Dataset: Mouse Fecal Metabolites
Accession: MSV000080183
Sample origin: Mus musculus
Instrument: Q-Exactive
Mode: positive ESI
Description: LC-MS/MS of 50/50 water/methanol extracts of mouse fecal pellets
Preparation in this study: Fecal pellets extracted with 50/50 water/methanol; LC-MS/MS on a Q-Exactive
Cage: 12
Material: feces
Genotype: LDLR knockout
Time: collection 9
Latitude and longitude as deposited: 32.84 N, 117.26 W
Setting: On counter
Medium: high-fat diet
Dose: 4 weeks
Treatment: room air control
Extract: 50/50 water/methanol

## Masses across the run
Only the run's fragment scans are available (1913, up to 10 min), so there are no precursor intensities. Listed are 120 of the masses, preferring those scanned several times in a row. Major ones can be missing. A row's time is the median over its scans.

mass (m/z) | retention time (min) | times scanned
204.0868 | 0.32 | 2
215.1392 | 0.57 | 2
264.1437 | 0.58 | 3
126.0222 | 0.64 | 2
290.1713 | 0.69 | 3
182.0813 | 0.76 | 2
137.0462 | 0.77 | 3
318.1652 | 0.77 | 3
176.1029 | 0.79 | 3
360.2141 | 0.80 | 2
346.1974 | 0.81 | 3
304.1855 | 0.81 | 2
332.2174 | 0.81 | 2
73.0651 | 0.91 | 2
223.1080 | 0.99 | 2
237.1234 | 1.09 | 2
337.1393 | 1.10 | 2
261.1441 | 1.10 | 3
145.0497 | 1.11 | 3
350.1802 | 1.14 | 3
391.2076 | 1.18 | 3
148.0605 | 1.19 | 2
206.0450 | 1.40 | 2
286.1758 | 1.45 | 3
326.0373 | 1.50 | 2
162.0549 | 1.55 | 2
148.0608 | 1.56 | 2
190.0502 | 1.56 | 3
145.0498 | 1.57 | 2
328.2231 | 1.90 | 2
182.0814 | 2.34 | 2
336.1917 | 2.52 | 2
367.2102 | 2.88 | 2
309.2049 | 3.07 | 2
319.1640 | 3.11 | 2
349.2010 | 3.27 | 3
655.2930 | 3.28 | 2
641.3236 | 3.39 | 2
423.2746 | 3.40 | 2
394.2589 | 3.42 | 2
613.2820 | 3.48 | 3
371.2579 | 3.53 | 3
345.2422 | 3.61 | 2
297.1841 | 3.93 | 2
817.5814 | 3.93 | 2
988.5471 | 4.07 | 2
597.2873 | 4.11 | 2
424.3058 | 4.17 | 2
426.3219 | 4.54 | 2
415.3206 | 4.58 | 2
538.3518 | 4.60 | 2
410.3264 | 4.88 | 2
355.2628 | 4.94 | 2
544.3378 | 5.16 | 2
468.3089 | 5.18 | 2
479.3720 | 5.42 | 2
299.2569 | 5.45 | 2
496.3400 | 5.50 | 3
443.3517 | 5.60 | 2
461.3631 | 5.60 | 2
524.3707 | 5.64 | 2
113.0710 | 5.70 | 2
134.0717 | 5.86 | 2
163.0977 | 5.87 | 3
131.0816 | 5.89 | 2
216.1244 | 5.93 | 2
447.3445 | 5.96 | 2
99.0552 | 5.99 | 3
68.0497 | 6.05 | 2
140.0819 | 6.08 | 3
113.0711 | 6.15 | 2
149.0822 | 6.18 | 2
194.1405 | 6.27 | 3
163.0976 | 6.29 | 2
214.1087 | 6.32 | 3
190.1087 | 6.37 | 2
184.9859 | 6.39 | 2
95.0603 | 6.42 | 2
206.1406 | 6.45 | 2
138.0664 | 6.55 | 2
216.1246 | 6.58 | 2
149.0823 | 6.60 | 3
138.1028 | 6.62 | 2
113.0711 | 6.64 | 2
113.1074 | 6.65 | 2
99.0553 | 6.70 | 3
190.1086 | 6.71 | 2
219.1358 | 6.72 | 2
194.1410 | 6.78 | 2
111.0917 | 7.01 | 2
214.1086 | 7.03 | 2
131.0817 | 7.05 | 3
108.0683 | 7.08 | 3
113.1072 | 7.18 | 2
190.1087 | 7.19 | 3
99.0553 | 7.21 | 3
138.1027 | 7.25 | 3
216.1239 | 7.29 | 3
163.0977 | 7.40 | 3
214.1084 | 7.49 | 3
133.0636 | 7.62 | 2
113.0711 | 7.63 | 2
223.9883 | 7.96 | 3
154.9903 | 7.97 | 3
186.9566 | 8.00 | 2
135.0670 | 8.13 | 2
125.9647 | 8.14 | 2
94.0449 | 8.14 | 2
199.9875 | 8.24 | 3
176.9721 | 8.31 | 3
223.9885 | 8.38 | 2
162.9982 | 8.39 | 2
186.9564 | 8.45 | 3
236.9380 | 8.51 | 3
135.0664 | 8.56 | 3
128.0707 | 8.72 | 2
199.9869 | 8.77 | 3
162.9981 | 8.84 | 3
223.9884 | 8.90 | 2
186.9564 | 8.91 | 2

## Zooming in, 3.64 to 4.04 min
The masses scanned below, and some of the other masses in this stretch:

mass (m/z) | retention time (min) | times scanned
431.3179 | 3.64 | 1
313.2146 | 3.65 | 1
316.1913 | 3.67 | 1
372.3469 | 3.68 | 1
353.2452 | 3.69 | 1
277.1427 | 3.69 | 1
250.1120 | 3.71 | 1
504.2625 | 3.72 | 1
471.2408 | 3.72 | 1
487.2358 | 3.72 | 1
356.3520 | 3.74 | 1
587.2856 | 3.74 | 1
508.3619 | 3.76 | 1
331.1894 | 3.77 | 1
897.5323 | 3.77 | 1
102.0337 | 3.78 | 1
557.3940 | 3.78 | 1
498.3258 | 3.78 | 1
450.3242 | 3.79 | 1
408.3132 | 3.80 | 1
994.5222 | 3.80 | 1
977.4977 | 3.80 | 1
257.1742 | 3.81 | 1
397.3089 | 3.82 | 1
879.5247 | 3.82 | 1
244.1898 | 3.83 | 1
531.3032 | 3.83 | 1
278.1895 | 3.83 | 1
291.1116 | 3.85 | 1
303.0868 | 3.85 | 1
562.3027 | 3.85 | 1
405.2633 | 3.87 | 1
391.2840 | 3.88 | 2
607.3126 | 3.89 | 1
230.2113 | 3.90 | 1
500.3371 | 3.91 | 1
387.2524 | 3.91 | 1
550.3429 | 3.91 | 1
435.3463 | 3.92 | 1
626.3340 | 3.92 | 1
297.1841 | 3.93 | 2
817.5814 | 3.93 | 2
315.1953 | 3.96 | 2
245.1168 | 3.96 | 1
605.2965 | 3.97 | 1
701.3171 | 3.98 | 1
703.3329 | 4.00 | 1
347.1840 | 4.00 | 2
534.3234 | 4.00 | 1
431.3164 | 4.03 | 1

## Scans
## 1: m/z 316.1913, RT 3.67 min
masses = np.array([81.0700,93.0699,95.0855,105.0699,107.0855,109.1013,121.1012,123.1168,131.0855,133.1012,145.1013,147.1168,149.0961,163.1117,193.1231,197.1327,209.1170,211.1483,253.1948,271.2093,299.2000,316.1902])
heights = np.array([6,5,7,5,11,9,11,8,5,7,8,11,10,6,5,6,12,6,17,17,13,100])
Tentative composition C19H26NO3+.
Peak formulas, by exact mass:
  316.1902 precursor
  211.1483 C16H19+
  209.1170 C12H17O3+
  197.1327 C15H17+
  193.1231 C12H17O2+
  163.1117 C11H15O+
  149.0961 C10H13O+
  147.1168 C11H15+
  145.1013 C11H13+
  133.1012 C10H13+
  131.0855 C10H11+
  123.1168 C9H15+
  121.1012 C9H13+
  109.1013 C8H13+
  107.0855 C8H11+
  105.0699 C8H9+
  95.0855 C7H11+
  93.0699 C7H9+
  81.0700 C6H9+

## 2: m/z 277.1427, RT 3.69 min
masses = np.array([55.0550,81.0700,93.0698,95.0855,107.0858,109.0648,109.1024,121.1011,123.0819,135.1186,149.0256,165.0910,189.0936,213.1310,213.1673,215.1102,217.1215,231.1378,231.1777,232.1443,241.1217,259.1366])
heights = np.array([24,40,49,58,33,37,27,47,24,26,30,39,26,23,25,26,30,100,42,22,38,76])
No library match. Formula: undetermined. Mass differences fit 2 H2O to 241.1217, CH2O2 to 231.1378, C2H4O2 to 217.1215. By mass alone: 121.1011 C9H13+, 107.0858 C8H11+, 95.0855 C7H11+, 93.0698 C7H9+, 81.0700 C6H9+, 55.0550 C4H7+.

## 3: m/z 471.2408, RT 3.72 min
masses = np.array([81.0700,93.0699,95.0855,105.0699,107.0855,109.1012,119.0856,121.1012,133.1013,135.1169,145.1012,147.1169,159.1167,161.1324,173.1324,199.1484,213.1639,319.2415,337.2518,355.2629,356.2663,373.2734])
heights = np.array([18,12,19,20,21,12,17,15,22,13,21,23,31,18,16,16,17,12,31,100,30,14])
Tentative composition C24H39O7S+.
Peak formulas, by exact mass:
  373.2734 C24H37O3+
  213.1639 C16H21+
  199.1484 C15H19+
  173.1324 C13H17+
  161.1324 C12H17+
  159.1167 C12H15+
  147.1169 C11H15+
  145.1012 C11H13+
  135.1169 C10H15+
  133.1013 C10H13+
  121.1012 C9H13+
  119.0856 C9H11+
  109.1012 C8H13+
  107.0855 C8H11+
  105.0699 C8H9+
  95.0855 C7H11+
  93.0699 C7H9+
  81.0700 C6H9+

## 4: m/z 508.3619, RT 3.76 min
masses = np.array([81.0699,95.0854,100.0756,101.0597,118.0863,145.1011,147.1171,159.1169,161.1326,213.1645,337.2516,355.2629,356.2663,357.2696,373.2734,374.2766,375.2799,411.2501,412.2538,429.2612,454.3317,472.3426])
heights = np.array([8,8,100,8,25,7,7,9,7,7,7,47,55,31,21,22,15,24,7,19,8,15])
[M+H]+ of C29H49NO6; a weak lead is Val-CA, CC(C)C(NC(=O)CCC(C)C1CCC2C3C(O)CC4CC(O)CCC4(C)C3CC(O)C12C)C(=O)O or something close to it.

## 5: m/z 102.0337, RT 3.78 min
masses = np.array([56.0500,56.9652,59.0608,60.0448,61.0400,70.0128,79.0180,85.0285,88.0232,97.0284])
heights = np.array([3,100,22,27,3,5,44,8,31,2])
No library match. Formula: undetermined.

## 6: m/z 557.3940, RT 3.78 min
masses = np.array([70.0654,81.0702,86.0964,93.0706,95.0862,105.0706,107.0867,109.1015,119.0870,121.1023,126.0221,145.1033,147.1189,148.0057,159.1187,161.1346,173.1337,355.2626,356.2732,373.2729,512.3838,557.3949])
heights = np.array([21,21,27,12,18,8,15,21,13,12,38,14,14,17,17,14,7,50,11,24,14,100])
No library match. Formula: undetermined. By mass alone: 173.1337 C13H17+, 121.1023 C9H13+, 109.1015 C8H13+, 105.0706 C8H9+, 95.0862 C7H11+, 93.0706 C7H9+, 86.0964 C5H12N+, 81.0702 C6H9+, 70.0654 C4H8N+. Possible markers: 86.0964 (leucine or isoleucine immonium), 70.0654 (proline immonium).

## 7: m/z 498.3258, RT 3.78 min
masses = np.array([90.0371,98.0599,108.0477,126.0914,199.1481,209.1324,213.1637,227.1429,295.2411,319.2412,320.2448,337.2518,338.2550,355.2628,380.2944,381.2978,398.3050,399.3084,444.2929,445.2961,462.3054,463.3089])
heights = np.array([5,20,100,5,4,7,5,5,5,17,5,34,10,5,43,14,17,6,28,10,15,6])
Tentatively CC(CCC(=O)NCCS(C)=O)C1CCC2C3C(O)CC4CC(O)CCC4(C)C3CC(O)C12C (C27H47NO5S, [M+H]+). Class: Steroids and steroid derivatives.
Possible structures for C27H47NO5S [M+H]+ (probability):
  CC(CCC(=O)NCCS(C)=O)C1CCC2C3C(O)CC4CC(O)CCC4(C)C3CC(O)C12C: 0.56
  something else: 0.44
Peak formulas, by exact mass:
  462.3054 C27H44NO3S+
  444.2929 C27H42NO2S+
  398.3050 C26H40NO2+
  380.2944 C26H38NO+
  355.2628 C24H35O2+
  337.2518 C24H33O+
  319.2412 C24H31+
  227.1429 C16H19O+
  213.1637 C16H21+
  209.1324 C16H17+
  199.1481 C15H19+
  126.0914 C7H12NO+
  108.0477 C3H10NOS+
  98.0599 C5H8NO+
  90.0371 C3H8NS+

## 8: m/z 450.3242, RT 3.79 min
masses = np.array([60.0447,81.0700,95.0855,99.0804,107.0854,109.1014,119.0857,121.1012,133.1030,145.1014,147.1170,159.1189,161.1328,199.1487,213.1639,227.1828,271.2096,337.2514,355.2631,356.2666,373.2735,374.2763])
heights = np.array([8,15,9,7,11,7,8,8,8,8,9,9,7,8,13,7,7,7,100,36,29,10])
Tentative composition C26H44NO5+.
Peak formulas, by exact mass:
  373.2735 C24H37O3+
  355.2631 C24H35O2+
  337.2514 C24H33O+
  213.1639 C16H21+
  199.1487 C15H19+
  161.1328 C12H17+
  147.1170 C11H15+
  145.1014 C11H13+
  121.1012 C9H13+
  119.0857 C9H11+
  109.1014 C8H13+
  107.0854 C8H11+
  99.0804 C6H11O+
  95.0855 C7H11+
  81.0700 C6H9+

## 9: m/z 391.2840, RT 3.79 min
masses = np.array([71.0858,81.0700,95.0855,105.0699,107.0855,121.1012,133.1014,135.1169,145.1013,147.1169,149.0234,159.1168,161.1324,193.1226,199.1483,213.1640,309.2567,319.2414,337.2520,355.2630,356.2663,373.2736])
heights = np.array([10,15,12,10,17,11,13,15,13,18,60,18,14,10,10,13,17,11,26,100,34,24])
[M+H]+ of C24H38O4; probably 12-Ketolithocholic acid, CC(CCC(=O)O)C1CCC2C3CCC4CC(O)CCC4(C)C3CC(=O)C12C or a near isomer.
Possible structures for C24H38O4 [M+H]+ (probability):
  12-Ketolithocholic acid, CC(CCC(=O)O)C1CCC2C3CCC4CC(O)CCC4(C)C3CC(=O)C12C: 0.28
  3beta-Hydroxy-11-oxo-5beta-cholan-24-oic Acid, CC(CCC(=O)O)C1CCC2C3CCC4CC(O)CCC4(C)C3C(=O)CC12C: 0.12
  3alpha,7beta-Dihydroxy-5beta-chol-22-en-24-oic Acid, CC(C=CC(=O)O)C1CCC2C3C(O)CC4CC(O)CCC4(C)C3CCC12C: 0.06
  7beta-Hydroxy-12-oxo-5beta-cholan-24-oic Acid, CC(CCC(=O)O)C1CCC2C3C(O)CC4CCCCC4(C)C3CC(=O)C12C: 0.05
  something else: 0.49
Peak formulas, by exact mass:
  373.2736 C24H37O3+
  355.2630 C24H35O2+
  337.2520 C24H33O+
  319.2414 C24H31+
  309.2567 C23H33+
  213.1640 C16H21+
  199.1483 C15H19+
  193.1226 C12H17O2+
  161.1324 C12H17+
  159.1168 C12H15+
  149.0234 C8H5O3+
  147.1169 C11H15+
  145.1013 C11H13+
  135.1169 C10H15+
  133.1014 C10H13+
  121.1012 C9H13+
  107.0855 C8H11+
  105.0699 C8H9+
  95.0855 C7H11+
  81.0700 C6H9+
  71.0858 C5H11+

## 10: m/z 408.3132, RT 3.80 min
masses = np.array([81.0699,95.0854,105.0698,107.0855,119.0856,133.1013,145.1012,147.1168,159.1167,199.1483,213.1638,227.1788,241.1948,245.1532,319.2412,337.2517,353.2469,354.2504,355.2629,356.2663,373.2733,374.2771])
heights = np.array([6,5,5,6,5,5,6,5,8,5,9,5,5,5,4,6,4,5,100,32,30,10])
[M+NH4]+ of C24H38O4; a weak lead is 7alpha-hydroxy-3-oxo-5beta-cholan-24-oate, CC(CCC(=O)O)C1CCC2C3C(O)CC4CC(=O)CCC4(C)C3CCC12C or something close to it.
Peak formulas, by exact mass:
  373.2733 C24H37O3+
  355.2629 C24H35O2+
  337.2517 C24H33O+
  213.1638 C16H21+
  199.1483 C15H19+
  159.1167 C12H15+
  147.1168 C11H15+
  145.1012 C11H13+
  133.1013 C10H13+
  119.0856 C9H11+
  107.0855 C8H11+
  105.0698 C8H9+
  95.0854 C7H11+
  81.0699 C6H9+

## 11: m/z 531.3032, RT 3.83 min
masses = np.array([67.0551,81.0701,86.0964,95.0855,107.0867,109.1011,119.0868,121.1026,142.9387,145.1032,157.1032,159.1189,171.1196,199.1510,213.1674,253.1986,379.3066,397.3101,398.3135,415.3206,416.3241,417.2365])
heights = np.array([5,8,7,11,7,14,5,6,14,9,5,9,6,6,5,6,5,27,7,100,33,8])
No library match. Formula: undetermined. By mass alone: 109.1011 C8H13+, 95.0855 C7H11+, 86.0964 C5H12N+, 81.0701 C6H9+, 67.0551 C5H7+.

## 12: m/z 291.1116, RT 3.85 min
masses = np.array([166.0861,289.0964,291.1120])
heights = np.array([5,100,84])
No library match. Ranked ion formulas (unconfirmed): C18H15N2O2+ 0.52; C10H19N4O4S+ 0.12. If right, neutral C18H14N2O2, [M+H]+.

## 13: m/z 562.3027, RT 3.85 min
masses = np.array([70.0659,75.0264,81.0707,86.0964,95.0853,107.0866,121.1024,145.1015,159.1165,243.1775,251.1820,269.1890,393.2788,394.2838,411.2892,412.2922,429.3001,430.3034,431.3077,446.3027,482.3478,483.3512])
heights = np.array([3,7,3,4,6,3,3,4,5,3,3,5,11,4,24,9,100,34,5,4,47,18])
Tentative composition C27H48NO9S+.

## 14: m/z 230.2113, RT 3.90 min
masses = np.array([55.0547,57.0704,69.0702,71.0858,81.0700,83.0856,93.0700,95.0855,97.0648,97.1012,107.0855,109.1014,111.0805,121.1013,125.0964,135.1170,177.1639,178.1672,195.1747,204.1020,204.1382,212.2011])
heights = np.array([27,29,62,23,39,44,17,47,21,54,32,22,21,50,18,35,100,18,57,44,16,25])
C13H28NO2+; most likely C13H27NO2 as [M+H]+. No structure assigned. Class: Fatty Acyls.
Possible structures for C13H27NO2 [M+H]+ (probability):
  NC(=O)CCCCCCCCCCCCO (in silico): 0.07
  13-amino-tridecanoic acid, NCCCCCCCCCCCCC(=O)O: 0.05
  12-aminotridecanoic acid, CC(N)CCCCCCCCCCC(=O)O: 0.05
  something else: 0.83
Peak formulas, by exact mass:
  212.2011 C13H26NO+
  195.1747 C13H23O+
  177.1639 C13H21+
  135.1170 C10H15+
  125.0964 C8H13O+
  121.1013 C9H13+
  111.0805 C7H11O+
  109.1014 C8H13+
  107.0855 C8H11+
  97.1012 C7H13+
  97.0648 C6H9O+
  95.0855 C7H11+
  93.0700 C7H9+
  83.0856 C6H11+
  81.0700 C6H9+
  71.0858 C5H11+
  69.0702 C5H9+
  57.0704 C4H9+
  55.0547 C4H7+

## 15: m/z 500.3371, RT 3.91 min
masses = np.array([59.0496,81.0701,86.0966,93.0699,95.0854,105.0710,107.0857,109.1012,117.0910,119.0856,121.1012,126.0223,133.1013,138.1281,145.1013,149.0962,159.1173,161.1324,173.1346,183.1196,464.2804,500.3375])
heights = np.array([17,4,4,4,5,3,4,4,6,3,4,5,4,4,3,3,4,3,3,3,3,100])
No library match. Formula: undetermined. By mass alone: 161.1324 C12H17+, 159.1173 C12H15+, 145.1013 C11H13+, 138.1281 C9H16N+, 133.1013 C10H13+, 121.1012 C9H13+, 119.0856 C9H11+, 109.1012 C8H13+, 107.0857 C8H11+, 105.0710 C8H9+, 95.0854 C7H11+, 93.0699 C7H9+, 86.0966 C5H12N+, 81.0701 C6H9+, 59.0496 C3H7O+. Possible markers: 86.0966 (leucine or isoleucine immonium).

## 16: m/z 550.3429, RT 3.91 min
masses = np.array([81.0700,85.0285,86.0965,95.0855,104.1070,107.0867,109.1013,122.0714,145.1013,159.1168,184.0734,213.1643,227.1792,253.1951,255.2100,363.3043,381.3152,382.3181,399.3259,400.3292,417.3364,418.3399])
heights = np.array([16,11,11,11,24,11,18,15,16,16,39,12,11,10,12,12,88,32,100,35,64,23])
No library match. Formula: undetermined. By mass alone: 159.1168 C12H15+, 145.1013 C11H13+, 109.1013 C8H13+, 104.1070 C5H14NO+, 95.0855 C7H11+, 86.0965 C5H12N+, 85.0285 C4H5O2+, 81.0700 C6H9+. Possible markers: 104.1070 (choline).

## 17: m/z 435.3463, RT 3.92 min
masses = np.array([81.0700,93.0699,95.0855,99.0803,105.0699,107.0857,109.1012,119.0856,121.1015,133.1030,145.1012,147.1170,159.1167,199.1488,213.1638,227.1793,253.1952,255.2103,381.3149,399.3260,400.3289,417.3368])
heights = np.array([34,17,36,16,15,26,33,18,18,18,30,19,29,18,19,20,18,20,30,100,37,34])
[M+H-H2O]+ of C27H48O5; probably Latimerol, CC(CCCC(CO)CO)C1CCC2C3C(O)CC4CC(O)CCC4(C)C3CC(O)C12C or a near isomer.
Peak formulas, by exact mass:
  417.3368 C27H45O3+
  399.3260 C27H43O2+
  381.3149 C27H41O+
  227.1793 C17H23+
  213.1638 C16H21+
  199.1488 C15H19+
  159.1167 C12H15+
  147.1170 C11H15+
  145.1012 C11H13+
  121.1015 C9H13+
  119.0856 C9H11+
  109.1012 C8H13+
  107.0857 C8H11+
  105.0699 C8H9+
  99.0803 C6H11O+
  95.0855 C7H11+
  93.0699 C7H9+
  81.0700 C6H9+

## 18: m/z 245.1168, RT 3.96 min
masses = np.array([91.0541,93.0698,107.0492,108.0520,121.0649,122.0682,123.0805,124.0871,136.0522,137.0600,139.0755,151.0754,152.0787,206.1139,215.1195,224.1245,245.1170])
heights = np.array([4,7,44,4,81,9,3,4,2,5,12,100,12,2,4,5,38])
[M+H]+ of C15H16O3; probably Batatasin IV, COc1cc(O)cc(CCc2ccccc2O)c1 or a near isomer.
Possible structures for C15H16O3 [M+H]+ (probability):
  Batatasin IV, COc1cc(O)cc(CCc2ccccc2O)c1: 0.42
  COc1cc(O)cc(CCc2ccc(O)cc2)c1: 0.23
  batatasin III, COc1cc(O)cc(CCc2cccc(O)c2)c1: 0.09
  something else: 0.26
Peak formulas, by exact mass:
  245.1170 precursor
  151.0754 C9H11O2+
  139.0755 C8H11O2+
  137.0600 C8H9O2+
  121.0649 C8H9O+
  107.0492 C7H7O+
  93.0698 C7H9+

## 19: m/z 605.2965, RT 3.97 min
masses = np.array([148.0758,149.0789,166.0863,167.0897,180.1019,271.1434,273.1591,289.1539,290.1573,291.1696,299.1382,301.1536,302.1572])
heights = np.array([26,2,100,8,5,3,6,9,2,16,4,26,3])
Tentative composition C33H41N4O7+.
Peak formulas, by exact mass:
  301.1536 C17H21N2O3+
  299.1382 C17H19N2O3+
  291.1696 C16H23N2O3+
  289.1539 C16H21N2O3+
  273.1591 C16H21N2O2+
  180.1019 C10H14NO2+
  166.0863 C9H12NO2+
  148.0758 C9H10NO+

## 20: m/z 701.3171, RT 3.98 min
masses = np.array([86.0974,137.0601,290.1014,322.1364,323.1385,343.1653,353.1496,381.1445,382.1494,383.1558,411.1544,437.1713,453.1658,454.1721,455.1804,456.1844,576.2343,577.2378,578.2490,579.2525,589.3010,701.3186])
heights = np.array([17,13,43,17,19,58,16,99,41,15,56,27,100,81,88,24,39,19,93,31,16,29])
C38H45N4O9+; most likely C38H44N4O9 as [M+H]+. No structure assigned.
Possible structures for C38H44N4O9 [M+H]+ (probability):
  C=CC1=C(C)C(Cc2[nH]c(C3c4[nH]c(Cc5[nH]c(C=O)c(C)c5CCOC(=O)CC)c(C)c4C(=O)C3C(=O)OC)c(CCC(=O)O)c2C)NC1=O (in silico): 0.13
  something else: 0.87
Peak formulas, by exact mass:
  701.3186 precursor
  589.3010 C33H41N4O6+
  578.2490 C31H36N3O8+
  453.1658 C24H25N2O7+
  437.1713 C24H25N2O6+
  411.1544 C22H23N2O6+
  381.1445 C21H21N2O5+
  353.1496 C20H21N2O4+
  343.1653 C19H23N2O4+
  323.1385 C19H19N2O3+
  290.1014 C15H16NO5+
  137.0601 C8H9O2+
  86.0974 C5H12N+

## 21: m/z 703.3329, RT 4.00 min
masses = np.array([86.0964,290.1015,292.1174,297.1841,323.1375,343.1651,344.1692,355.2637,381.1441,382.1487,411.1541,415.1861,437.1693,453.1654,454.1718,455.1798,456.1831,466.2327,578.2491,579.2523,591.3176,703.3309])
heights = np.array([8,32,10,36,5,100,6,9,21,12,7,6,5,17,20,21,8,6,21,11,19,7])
C38H47N4O9+; most likely C38H46N4O9 as [M+H]+. No structure assigned.
Peak formulas, by exact mass:
  703.3309 precursor
  591.3176 C33H43N4O6+
  579.2523 C35H35N2O6+
  578.2491 C31H36N3O8+
  466.2327 C26H32N3O5+
  453.1654 C24H25N2O7+
  415.1861 C22H27N2O6+
  411.1541 C22H23N2O6+
  382.1487 C18H24NO8+
  381.1441 C21H21N2O5+
  355.2637 C24H35O2+
  343.1651 C19H23N2O4+
  323.1375 C19H19N2O3+
  297.1841 C20H25O2+
  292.1174 C15H18NO5+
  290.1015 C15H16NO5+
  86.0964 C5H12N+

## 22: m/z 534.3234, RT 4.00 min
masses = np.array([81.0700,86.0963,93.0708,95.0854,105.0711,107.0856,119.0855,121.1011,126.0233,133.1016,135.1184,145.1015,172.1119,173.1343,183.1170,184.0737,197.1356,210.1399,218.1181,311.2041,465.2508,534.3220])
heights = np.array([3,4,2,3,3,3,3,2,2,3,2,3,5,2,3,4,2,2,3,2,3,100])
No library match. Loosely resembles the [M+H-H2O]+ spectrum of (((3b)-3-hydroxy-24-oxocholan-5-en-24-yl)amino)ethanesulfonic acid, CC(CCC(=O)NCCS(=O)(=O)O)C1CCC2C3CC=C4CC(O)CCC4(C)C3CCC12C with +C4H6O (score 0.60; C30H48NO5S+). Formula: undetermined. By mass alone: 172.1119 C12H14N+, 145.1015 C11H13+, 133.1016 C10H13+, 121.1011 C9H13+, 119.0855 C9H11+, 107.0856 C8H11+, 95.0854 C7H11+, 93.0708 C7H9+, 86.0963 C5H12N+, 81.0700 C6H9+.

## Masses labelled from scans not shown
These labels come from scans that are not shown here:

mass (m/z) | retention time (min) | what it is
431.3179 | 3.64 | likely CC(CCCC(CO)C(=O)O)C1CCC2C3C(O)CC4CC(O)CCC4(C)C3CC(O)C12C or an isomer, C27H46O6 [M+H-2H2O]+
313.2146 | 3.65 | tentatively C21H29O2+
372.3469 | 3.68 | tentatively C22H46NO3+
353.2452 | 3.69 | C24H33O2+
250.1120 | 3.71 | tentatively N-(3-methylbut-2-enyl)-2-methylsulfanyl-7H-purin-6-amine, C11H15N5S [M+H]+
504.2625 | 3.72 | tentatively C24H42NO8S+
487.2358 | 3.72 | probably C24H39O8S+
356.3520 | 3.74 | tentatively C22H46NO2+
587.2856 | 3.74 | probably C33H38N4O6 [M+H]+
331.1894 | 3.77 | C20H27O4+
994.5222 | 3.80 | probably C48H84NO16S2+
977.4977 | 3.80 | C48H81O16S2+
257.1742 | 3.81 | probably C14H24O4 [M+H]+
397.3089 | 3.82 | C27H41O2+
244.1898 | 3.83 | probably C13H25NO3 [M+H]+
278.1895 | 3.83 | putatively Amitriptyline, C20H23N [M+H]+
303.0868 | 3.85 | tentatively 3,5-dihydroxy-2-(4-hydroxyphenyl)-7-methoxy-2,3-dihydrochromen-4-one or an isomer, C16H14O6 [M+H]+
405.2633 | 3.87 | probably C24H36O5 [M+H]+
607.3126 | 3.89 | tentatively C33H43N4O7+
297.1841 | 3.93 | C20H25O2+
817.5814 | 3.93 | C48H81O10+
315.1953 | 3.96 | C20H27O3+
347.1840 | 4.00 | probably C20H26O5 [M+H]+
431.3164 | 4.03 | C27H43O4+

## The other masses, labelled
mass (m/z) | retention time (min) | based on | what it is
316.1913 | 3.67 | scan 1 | tentatively C19H26NO3+
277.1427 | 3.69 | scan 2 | unknown
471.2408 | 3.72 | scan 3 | tentatively C24H39O7S+
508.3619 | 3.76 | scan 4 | tentatively Val-CA or an isomer, C29H49NO6 [M+H]+
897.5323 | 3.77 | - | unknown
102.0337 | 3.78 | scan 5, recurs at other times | unknown (perhaps background, or a peak's tail)
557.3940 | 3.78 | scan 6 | unknown
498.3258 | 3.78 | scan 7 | tentatively CC(CCC(=O)NCCS(C)=O)C1CCC2C3C(O)CC4CC(O)CCC4(C)C3CC(O)C12C, C27H47NO5S [M+H]+
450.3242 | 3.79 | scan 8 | tentatively C26H44NO5+
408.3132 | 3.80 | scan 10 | tentatively 7alpha-hydroxy-3-oxo-5beta-cholan-24-oate or an isomer, C24H38O4 [M+NH4]+
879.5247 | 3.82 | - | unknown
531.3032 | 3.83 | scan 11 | unknown
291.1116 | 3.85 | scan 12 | unknown
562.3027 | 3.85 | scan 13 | tentatively C27H48NO9S+
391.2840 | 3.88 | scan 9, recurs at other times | likely 12-Ketolithocholic acid or an isomer, C24H38O4 [M+H]+ (perhaps background, or a peak's tail)
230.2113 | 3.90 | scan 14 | probably C13H27NO2 [M+H]+
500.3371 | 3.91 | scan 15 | unknown
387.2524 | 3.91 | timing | probably [M+H-H2O]+ of the molecule that gives 405.2633 (C24H36O5)
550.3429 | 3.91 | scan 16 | unknown
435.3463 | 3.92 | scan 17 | likely Latimerol or an isomer, C27H48O5 [M+H-H2O]+
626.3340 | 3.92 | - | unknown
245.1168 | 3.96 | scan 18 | likely Batatasin IV or an isomer, C15H16O3 [M+H]+
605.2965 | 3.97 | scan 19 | tentatively C33H41N4O7+
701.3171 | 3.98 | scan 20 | probably C38H44N4O9 [M+H]+
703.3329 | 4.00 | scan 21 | probably C38H46N4O9 [M+H]+
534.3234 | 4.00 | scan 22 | unknown

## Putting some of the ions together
- At 3.87 min, 2 masses probably come from one molecule, C24H36O5: 405.2633 [M+H]+ and 387.2524 [M+H-H2O]+.